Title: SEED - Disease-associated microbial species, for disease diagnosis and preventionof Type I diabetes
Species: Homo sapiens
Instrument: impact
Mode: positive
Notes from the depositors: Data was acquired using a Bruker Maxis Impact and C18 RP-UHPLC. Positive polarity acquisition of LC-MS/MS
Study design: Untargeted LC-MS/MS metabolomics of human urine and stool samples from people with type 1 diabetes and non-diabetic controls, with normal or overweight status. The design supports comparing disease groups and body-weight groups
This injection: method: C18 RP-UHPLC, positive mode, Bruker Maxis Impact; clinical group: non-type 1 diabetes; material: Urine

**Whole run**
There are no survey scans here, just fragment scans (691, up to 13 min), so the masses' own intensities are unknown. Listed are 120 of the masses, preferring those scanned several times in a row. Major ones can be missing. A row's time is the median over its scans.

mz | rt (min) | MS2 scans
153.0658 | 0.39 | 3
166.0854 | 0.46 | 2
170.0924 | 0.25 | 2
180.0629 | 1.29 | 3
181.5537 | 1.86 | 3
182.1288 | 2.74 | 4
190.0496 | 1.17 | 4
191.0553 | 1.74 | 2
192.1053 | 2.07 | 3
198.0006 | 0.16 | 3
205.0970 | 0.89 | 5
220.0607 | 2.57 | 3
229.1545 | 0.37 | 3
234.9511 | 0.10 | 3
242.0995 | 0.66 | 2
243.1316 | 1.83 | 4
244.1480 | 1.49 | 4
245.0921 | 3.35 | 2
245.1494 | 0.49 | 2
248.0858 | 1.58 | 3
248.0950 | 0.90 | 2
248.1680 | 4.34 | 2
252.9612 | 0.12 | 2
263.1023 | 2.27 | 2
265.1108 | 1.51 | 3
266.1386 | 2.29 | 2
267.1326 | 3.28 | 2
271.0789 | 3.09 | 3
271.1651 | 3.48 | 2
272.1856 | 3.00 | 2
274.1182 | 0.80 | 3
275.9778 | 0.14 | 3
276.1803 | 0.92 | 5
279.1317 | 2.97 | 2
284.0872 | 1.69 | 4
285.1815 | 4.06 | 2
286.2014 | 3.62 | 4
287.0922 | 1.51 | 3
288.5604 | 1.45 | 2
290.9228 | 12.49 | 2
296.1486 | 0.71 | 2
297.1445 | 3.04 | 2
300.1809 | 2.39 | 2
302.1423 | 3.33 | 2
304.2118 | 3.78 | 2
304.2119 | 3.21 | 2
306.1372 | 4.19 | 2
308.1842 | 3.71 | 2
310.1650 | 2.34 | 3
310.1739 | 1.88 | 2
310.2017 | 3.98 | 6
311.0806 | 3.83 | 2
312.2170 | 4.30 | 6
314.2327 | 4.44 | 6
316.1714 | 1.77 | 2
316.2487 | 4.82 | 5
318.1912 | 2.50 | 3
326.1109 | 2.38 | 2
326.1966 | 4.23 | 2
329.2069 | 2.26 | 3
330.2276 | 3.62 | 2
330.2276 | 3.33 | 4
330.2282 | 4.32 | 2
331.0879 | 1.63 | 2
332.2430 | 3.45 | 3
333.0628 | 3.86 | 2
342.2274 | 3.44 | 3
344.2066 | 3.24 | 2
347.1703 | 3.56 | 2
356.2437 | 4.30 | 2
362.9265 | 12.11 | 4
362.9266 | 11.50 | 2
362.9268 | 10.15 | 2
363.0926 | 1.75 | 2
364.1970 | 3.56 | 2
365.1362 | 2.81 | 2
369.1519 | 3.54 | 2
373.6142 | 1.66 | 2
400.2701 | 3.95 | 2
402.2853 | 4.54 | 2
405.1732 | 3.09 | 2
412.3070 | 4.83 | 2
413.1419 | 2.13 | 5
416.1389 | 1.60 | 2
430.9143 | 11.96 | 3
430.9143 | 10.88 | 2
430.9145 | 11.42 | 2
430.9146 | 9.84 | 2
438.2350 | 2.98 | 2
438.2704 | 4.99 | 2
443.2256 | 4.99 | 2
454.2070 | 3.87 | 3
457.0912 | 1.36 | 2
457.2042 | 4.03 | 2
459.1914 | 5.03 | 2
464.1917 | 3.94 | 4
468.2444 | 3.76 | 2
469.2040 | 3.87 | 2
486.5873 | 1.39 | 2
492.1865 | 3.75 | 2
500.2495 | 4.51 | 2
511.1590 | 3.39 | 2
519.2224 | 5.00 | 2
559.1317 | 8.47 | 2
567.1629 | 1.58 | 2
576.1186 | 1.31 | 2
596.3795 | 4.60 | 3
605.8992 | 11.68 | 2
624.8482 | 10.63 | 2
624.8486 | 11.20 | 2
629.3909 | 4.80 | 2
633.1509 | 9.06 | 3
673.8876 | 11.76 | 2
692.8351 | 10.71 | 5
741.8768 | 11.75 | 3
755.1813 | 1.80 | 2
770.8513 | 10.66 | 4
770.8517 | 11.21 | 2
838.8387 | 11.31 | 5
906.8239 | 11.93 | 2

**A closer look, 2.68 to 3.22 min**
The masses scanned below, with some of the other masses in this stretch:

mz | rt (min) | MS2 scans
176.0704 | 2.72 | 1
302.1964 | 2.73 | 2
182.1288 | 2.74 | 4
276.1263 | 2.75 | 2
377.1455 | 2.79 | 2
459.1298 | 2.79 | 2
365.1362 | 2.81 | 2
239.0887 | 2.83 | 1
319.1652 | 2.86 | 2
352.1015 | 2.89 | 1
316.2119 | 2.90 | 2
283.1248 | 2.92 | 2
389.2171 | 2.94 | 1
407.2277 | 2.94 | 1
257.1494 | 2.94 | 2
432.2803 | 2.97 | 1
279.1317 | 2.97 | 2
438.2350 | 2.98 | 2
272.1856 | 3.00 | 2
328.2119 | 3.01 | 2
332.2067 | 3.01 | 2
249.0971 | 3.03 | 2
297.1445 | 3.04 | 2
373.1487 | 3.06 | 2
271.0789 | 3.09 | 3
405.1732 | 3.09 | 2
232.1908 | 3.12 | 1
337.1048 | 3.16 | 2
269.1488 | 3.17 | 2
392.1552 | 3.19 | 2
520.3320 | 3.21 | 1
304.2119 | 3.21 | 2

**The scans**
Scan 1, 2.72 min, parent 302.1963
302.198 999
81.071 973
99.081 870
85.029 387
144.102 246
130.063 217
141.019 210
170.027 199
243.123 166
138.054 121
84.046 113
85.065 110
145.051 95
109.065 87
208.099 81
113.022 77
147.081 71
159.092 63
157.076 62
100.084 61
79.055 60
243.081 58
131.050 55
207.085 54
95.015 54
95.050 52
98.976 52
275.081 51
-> Ion formula probably C15H28NO5+.
Assigned peaks:
79.055: C6H7+
85.029: C4H5O2+
85.065: C5H9O+
95.050: C6H7O+
99.081: C6H11O+
109.065: C7H9O+
131.050: C9H7O+
138.054: C7H8NO2+
144.102: C7H14NO2+
147.081: C10H11O+
243.123: C12H19O5+ loss of C3H9N
302.198: C15H28NO5+ (precursor)

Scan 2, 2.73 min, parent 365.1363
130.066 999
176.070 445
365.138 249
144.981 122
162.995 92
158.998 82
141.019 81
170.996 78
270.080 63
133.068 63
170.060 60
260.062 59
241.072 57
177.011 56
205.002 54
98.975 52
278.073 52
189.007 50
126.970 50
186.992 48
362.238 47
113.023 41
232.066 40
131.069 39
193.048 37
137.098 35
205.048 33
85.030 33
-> Ion formula probably C20H22NaO5+. Another ion of the same compound would help confirm this. Much of the strong signal is not assigned to this ion.

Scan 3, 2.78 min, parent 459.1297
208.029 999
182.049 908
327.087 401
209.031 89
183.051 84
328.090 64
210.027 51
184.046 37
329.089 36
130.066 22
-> [M+H]+ of C16H22N6O8S, probably CSc1nc(NC(=O)NC(C(=O)O)C(C)O)c2ncn(C3OC(CO)C(O)C3O)c2n1. Class: Purine nucleosides.
Candidates for C16H22N6O8S [M+H]+, with the chance of each:
CSc1nc(NC(=O)NC(C(=O)O)C(C)O)c2ncn(C3OC(CO)C(O)C3O)c2n1 (0.74)
something else (0.26)
Assigned peaks:
182.049: C6H8N5S+
327.087: C11H15N6O4S+ from *n1cnc2c(NC(=O)NC(C(=O)O)C(C)O)nc(SC)nc21

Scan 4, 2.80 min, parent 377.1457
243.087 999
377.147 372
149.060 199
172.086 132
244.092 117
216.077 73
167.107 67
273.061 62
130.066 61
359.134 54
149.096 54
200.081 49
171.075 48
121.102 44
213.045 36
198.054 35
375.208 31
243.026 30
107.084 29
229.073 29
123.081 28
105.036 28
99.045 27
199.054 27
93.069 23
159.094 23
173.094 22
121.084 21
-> [M+H]+ of C17H20N4O6, probably Riboflavin, Cc1cc2nc3c(=O)[nH]c(=O)nc-3n(CC(O)C(O)C(O)CO)c2cc1C.
Candidates for C17H20N4O6 [M+H]+, with the chance of each:
Riboflavin, Cc1cc2nc3c(=O)[nH]c(=O)nc-3n(CC(O)C(O)C(O)CO)c2cc1C (0.88)
something else (0.12)
Assigned peaks:
121.102: C9H13+
149.060: C9H9O2+
149.096: C10H13O+
167.107: C10H15O2+
216.077: C11H10N3O2+
273.061: C12H9N4O4+
359.134: C17H19N4O5+ loss of H2O
377.147: C17H21N4O6+ (precursor)

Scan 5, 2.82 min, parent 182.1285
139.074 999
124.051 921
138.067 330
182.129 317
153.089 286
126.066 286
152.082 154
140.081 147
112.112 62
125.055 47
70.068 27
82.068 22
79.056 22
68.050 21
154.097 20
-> C9H16N3O+; most likely C9H15N3O as [M+H]+. No structure assigned.
Assigned peaks:
112.112: C7H14N+ loss of C2H2N2O
124.051: C5H6N3O+ loss of C4H10
126.066: C5H8N3O+ loss of C4H8
138.067: C6H8N3O+ loss of C3H8
139.074: C6H9N3O+•
140.081: C6H10N3O+ loss of C3H6
152.082: C7H10N3O+ loss of C2H6
153.089: C7H11N3O+•
182.129: C9H16N3O+ (precursor)

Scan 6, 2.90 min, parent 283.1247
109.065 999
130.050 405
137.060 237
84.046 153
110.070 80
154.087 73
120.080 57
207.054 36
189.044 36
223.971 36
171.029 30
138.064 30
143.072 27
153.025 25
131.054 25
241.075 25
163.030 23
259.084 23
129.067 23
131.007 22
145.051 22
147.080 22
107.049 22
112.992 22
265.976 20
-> Fragments with one fitting formula: 154.087 C8H12NO2+, 120.080 C8H10N+, 109.065 C7H9O+.

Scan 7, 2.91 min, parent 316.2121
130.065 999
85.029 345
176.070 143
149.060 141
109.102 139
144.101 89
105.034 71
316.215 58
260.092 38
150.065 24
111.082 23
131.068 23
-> A weak lead: CAR 9:1;O, C16H29NO5, [M+H]+.
Assigned peaks:
85.029: C4H5O2+
105.034: C7H5O+
109.102: C8H13+
130.065: C9H8N+
149.060: C9H9O2+
316.215: C16H30NO5+ (precursor)

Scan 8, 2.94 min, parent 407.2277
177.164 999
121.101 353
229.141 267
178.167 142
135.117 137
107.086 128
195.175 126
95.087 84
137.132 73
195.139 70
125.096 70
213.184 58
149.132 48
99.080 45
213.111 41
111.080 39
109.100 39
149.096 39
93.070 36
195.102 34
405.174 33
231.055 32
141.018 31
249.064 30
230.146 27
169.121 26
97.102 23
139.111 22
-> C19H35O9+; most likely C19H34O9 as [M+H]+. No structure assigned.
Assigned peaks:
99.080: C6H11O+
107.086: C8H11+
121.101: C9H13+
125.096: C8H13O+
135.117: C10H15+
137.132: C10H17+
149.132: C11H17+
177.164: C13H21+
195.139: C12H19O2+
195.175: C13H23O+
213.111: C11H17O4+

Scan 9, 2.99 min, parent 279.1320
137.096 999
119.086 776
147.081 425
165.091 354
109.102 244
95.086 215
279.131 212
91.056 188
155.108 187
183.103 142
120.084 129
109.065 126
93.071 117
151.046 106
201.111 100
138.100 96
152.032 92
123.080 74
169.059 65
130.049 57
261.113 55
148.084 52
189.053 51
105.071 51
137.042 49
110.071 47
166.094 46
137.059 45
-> C12H20N2NaO4+; most likely C12H20N2O4 as [M+Na]+. No structure assigned. This scan alone may not settle the call.
Candidates for C12H20N2O4 [M+Na]+, with the chance of each:
5-amino-2-(hept-2-enoylamino)-5-oxopentanoic acid, CCCCC=CC(=O)NC(CCC(N)=O)C(=O)O (in silico) (0.10)
N(2)-[(2E)-3-methylhex-2-enoyl]-glutamine, CCCC(C)=CC(=O)NC(CCC(N)=O)C(=O)O (0.03)
something else (0.87)
Assigned peaks:
93.071: C7H9+
95.086: C7H11+
109.065: C7H9O+
109.102: C8H13+
119.086: C9H11+
123.080: C8H11O+
137.059: C8H9O2+
137.096: C9H13O+
147.081: C10H11O+
152.032: C5H7NNaO3+
155.108: C9H15O2+
165.091: C10H13O2+
169.059: C5H10N2NaO3+
189.053: C9H10NaO3+ loss of C3H10N2O
201.111: C8H18NaO4+ loss of C4H2N2
279.131: C12H20N2NaO4+ (precursor)

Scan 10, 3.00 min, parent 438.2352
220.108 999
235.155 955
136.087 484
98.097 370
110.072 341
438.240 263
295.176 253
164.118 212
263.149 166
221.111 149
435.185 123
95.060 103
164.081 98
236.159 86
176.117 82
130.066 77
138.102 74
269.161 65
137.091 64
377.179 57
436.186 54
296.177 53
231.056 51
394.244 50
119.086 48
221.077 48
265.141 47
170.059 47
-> Neutral losses: C8H13NO5 to 235.155. Fragments with one fitting formula: 164.118 C9H14N3+, 138.102 C7H12N3+, 136.087 C7H10N3+, 130.066 C9H8N+, 98.097 C6H12N+, 95.060 C5H7N2+.

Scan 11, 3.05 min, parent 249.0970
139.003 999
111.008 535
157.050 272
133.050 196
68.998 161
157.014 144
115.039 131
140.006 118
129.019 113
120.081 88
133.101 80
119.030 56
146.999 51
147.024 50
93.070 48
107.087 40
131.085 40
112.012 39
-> C10H17O7+; most likely C10H16O7 as [M+H]+. No structure assigned.

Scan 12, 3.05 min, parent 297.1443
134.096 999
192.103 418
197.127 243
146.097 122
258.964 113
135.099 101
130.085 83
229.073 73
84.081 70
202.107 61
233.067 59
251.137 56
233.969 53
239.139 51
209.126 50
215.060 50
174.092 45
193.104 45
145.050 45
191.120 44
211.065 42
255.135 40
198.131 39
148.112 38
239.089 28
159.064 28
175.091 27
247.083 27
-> C14H21N2O5+; most likely C14H20N2O5 as [M+H]+. No structure assigned. This scan alone may not settle the call.
Candidates for C14H20N2O5 [M+H]+, with the chance of each:
CC(=O)NC(CCCCn1cccc1C(=O)CO)C(=O)O (in silico) (0.10)
CC(=O)NC(CCCCn1c(C=O)ccc1CO)C(=O)O (in silico) (0.03)
something else (0.87)
Assigned peaks:
84.081: C5H10N+
134.096: C9H12N+
145.050: C6H9O4+
146.097: C10H12N+
174.092: C11H12NO+
192.103: C11H14NO2+
202.107: C9H16NO4+ loss of C5H5NO
239.139: C12H19N2O3+ loss of C2H2O2
255.135: C12H19N2O4+ loss of C2H2O

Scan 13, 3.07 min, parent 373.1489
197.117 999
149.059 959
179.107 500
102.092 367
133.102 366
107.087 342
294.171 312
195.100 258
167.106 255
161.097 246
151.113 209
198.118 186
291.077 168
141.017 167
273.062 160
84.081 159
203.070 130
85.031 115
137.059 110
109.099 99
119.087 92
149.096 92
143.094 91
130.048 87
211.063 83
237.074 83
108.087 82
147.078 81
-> Neutral losses: C6H8O6 to 197.117. Fragments with one fitting formula: 151.113 C10H15O+, 133.102 C10H13+, 102.092 C5H12NO+, 84.081 C5H10N+. Possible markers: 84.081 (lysine or pipecolate immonium).

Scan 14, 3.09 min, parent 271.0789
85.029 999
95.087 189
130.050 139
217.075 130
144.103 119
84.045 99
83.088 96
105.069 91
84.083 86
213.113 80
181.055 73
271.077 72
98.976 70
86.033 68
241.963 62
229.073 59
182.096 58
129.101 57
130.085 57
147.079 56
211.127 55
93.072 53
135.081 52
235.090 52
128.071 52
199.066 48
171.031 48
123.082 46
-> Comes out with scan 11, and the two masses fit one molecule, C10H16O7, as [M+H]+ there and [M+Na]+ here. That would make the ion C10H16NaO7+.
Assigned peaks:
85.029: C4H5O2+
105.069: C8H9+
135.081: C9H11O+
147.079: C8H12NaO+
271.077: C10H16NaO7+ (precursor)

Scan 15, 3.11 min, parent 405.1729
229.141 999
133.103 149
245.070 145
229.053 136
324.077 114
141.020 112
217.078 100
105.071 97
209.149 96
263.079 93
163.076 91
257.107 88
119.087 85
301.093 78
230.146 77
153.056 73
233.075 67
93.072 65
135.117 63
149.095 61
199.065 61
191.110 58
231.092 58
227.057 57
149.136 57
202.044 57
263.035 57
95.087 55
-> Neutral losses: C6H8O6 to 229.141. Fragments with one fitting formula: 135.117 C10H15+, 105.071 C8H9+.

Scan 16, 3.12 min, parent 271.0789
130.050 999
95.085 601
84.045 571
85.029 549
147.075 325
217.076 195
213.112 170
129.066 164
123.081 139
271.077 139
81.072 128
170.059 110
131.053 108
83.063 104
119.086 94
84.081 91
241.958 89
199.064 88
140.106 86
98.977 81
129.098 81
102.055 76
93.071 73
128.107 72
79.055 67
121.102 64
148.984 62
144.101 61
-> Comes out with scan 11, and the two masses fit one molecule, C10H16O7, as [M+H]+ there and [M+Na]+ here. Without that clue: Fragments with one fitting formula: 130.050 C5H8NO3+, 129.066 C5H9N2O2+, 119.086 C9H11+, 102.055 C4H8NO2+, 93.071 C7H9+, 85.029 C4H5O2+, 84.081 C5H10N+, 84.045 C4H6NO+, 79.055 C6H7+. Possible markers: 84.045 (glutamate or glutamine fragment).

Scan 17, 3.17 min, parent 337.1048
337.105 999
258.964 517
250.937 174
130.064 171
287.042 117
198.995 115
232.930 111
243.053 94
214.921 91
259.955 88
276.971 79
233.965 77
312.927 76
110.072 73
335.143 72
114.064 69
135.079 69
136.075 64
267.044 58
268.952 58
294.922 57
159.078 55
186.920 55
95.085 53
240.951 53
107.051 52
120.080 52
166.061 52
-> Fragments with one fitting formula: 120.080 C8H10N+, 95.085 C7H11+.

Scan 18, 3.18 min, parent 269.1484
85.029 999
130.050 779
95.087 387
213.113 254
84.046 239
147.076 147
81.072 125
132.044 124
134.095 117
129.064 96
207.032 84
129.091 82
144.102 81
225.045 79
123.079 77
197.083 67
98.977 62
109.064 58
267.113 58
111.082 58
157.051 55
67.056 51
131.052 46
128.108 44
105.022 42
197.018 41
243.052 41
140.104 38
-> C13H21N2O4+; most likely C13H20N2O4 as [M+H]+. No structure assigned.
Assigned peaks:
85.029: C4H5O2+
109.064: C7H9O+
129.091: C7H13O2+
130.050: C5H8NO3+
132.044: C8H6NO+
144.102: C7H14NO2+
147.076: C5H11N2O3+
213.113: C11H17O4+ loss of C2H4N2

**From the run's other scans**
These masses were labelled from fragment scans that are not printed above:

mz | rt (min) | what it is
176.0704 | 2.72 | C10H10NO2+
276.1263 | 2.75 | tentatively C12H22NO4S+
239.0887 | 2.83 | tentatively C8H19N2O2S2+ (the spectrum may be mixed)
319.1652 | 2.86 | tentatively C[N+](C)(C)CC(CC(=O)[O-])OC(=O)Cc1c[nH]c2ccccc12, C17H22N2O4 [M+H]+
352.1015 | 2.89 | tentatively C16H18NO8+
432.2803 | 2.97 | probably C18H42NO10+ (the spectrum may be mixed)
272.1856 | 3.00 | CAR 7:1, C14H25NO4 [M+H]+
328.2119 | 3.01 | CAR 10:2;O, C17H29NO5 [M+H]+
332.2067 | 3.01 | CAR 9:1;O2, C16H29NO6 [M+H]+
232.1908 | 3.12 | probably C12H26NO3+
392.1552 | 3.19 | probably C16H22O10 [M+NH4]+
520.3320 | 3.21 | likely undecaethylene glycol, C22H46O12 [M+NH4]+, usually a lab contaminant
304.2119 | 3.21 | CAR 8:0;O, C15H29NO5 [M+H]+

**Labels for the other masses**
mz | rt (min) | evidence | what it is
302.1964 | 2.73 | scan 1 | tentatively C15H28NO5+
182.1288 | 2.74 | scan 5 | probably C9H15N3O [M+H]+
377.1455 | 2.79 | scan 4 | likely Riboflavin, C17H20N4O6 [M+H]+
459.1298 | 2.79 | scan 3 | likely CSc1nc(NC(=O)NC(C(=O)O)C(C)O)c2ncn(C3OC(CO)C(O)C3O)c2n1, C16H22N6O8S [M+H]+
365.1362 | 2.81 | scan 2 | tentatively C20H22NaO5+ (the spectrum may be mixed)
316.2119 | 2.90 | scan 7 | tentatively CAR 9:1;O, C16H29NO5 [M+H]+
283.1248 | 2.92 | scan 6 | unlabelled
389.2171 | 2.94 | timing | probably [M+H-H2O]+ of the molecule that gives 407.2277 (C19H34O9)
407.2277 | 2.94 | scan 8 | probably C19H34O9 [M+H]+
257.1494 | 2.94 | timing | probably [M+H]+ of the molecule that gives 279.1317 (C12H20N2O4)
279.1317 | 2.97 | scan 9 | probably C12H20N2O4 [M+Na]+
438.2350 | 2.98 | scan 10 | unlabelled
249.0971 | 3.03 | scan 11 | probably C10H16O7 [M+H]+
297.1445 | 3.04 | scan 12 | probably C14H20N2O5 [M+H]+
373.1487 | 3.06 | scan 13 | unlabelled
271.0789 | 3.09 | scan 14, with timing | probably [M+Na]+ of the molecule that gives 249.0971 (C10H16O7)
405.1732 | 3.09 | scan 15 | unlabelled
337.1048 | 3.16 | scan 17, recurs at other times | unlabelled (perhaps background, or a peak's tail)
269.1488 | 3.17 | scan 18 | probably C13H20N2O4 [M+H]+

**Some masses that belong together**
- At 2.94 min, 2 masses probably come from one molecule, C19H34O9: 407.2277 [M+H]+ and 389.2171 [M+H-H2O]+.
- At 2.97 min, 2 masses probably come from one molecule, C12H20N2O4: 279.1317 [M+Na]+ and 257.1494 [M+H]+.
- At 3.03 min, 2 masses probably come from one molecule, C10H16O7: 249.0971 [M+H]+ and 271.0789 [M+Na]+.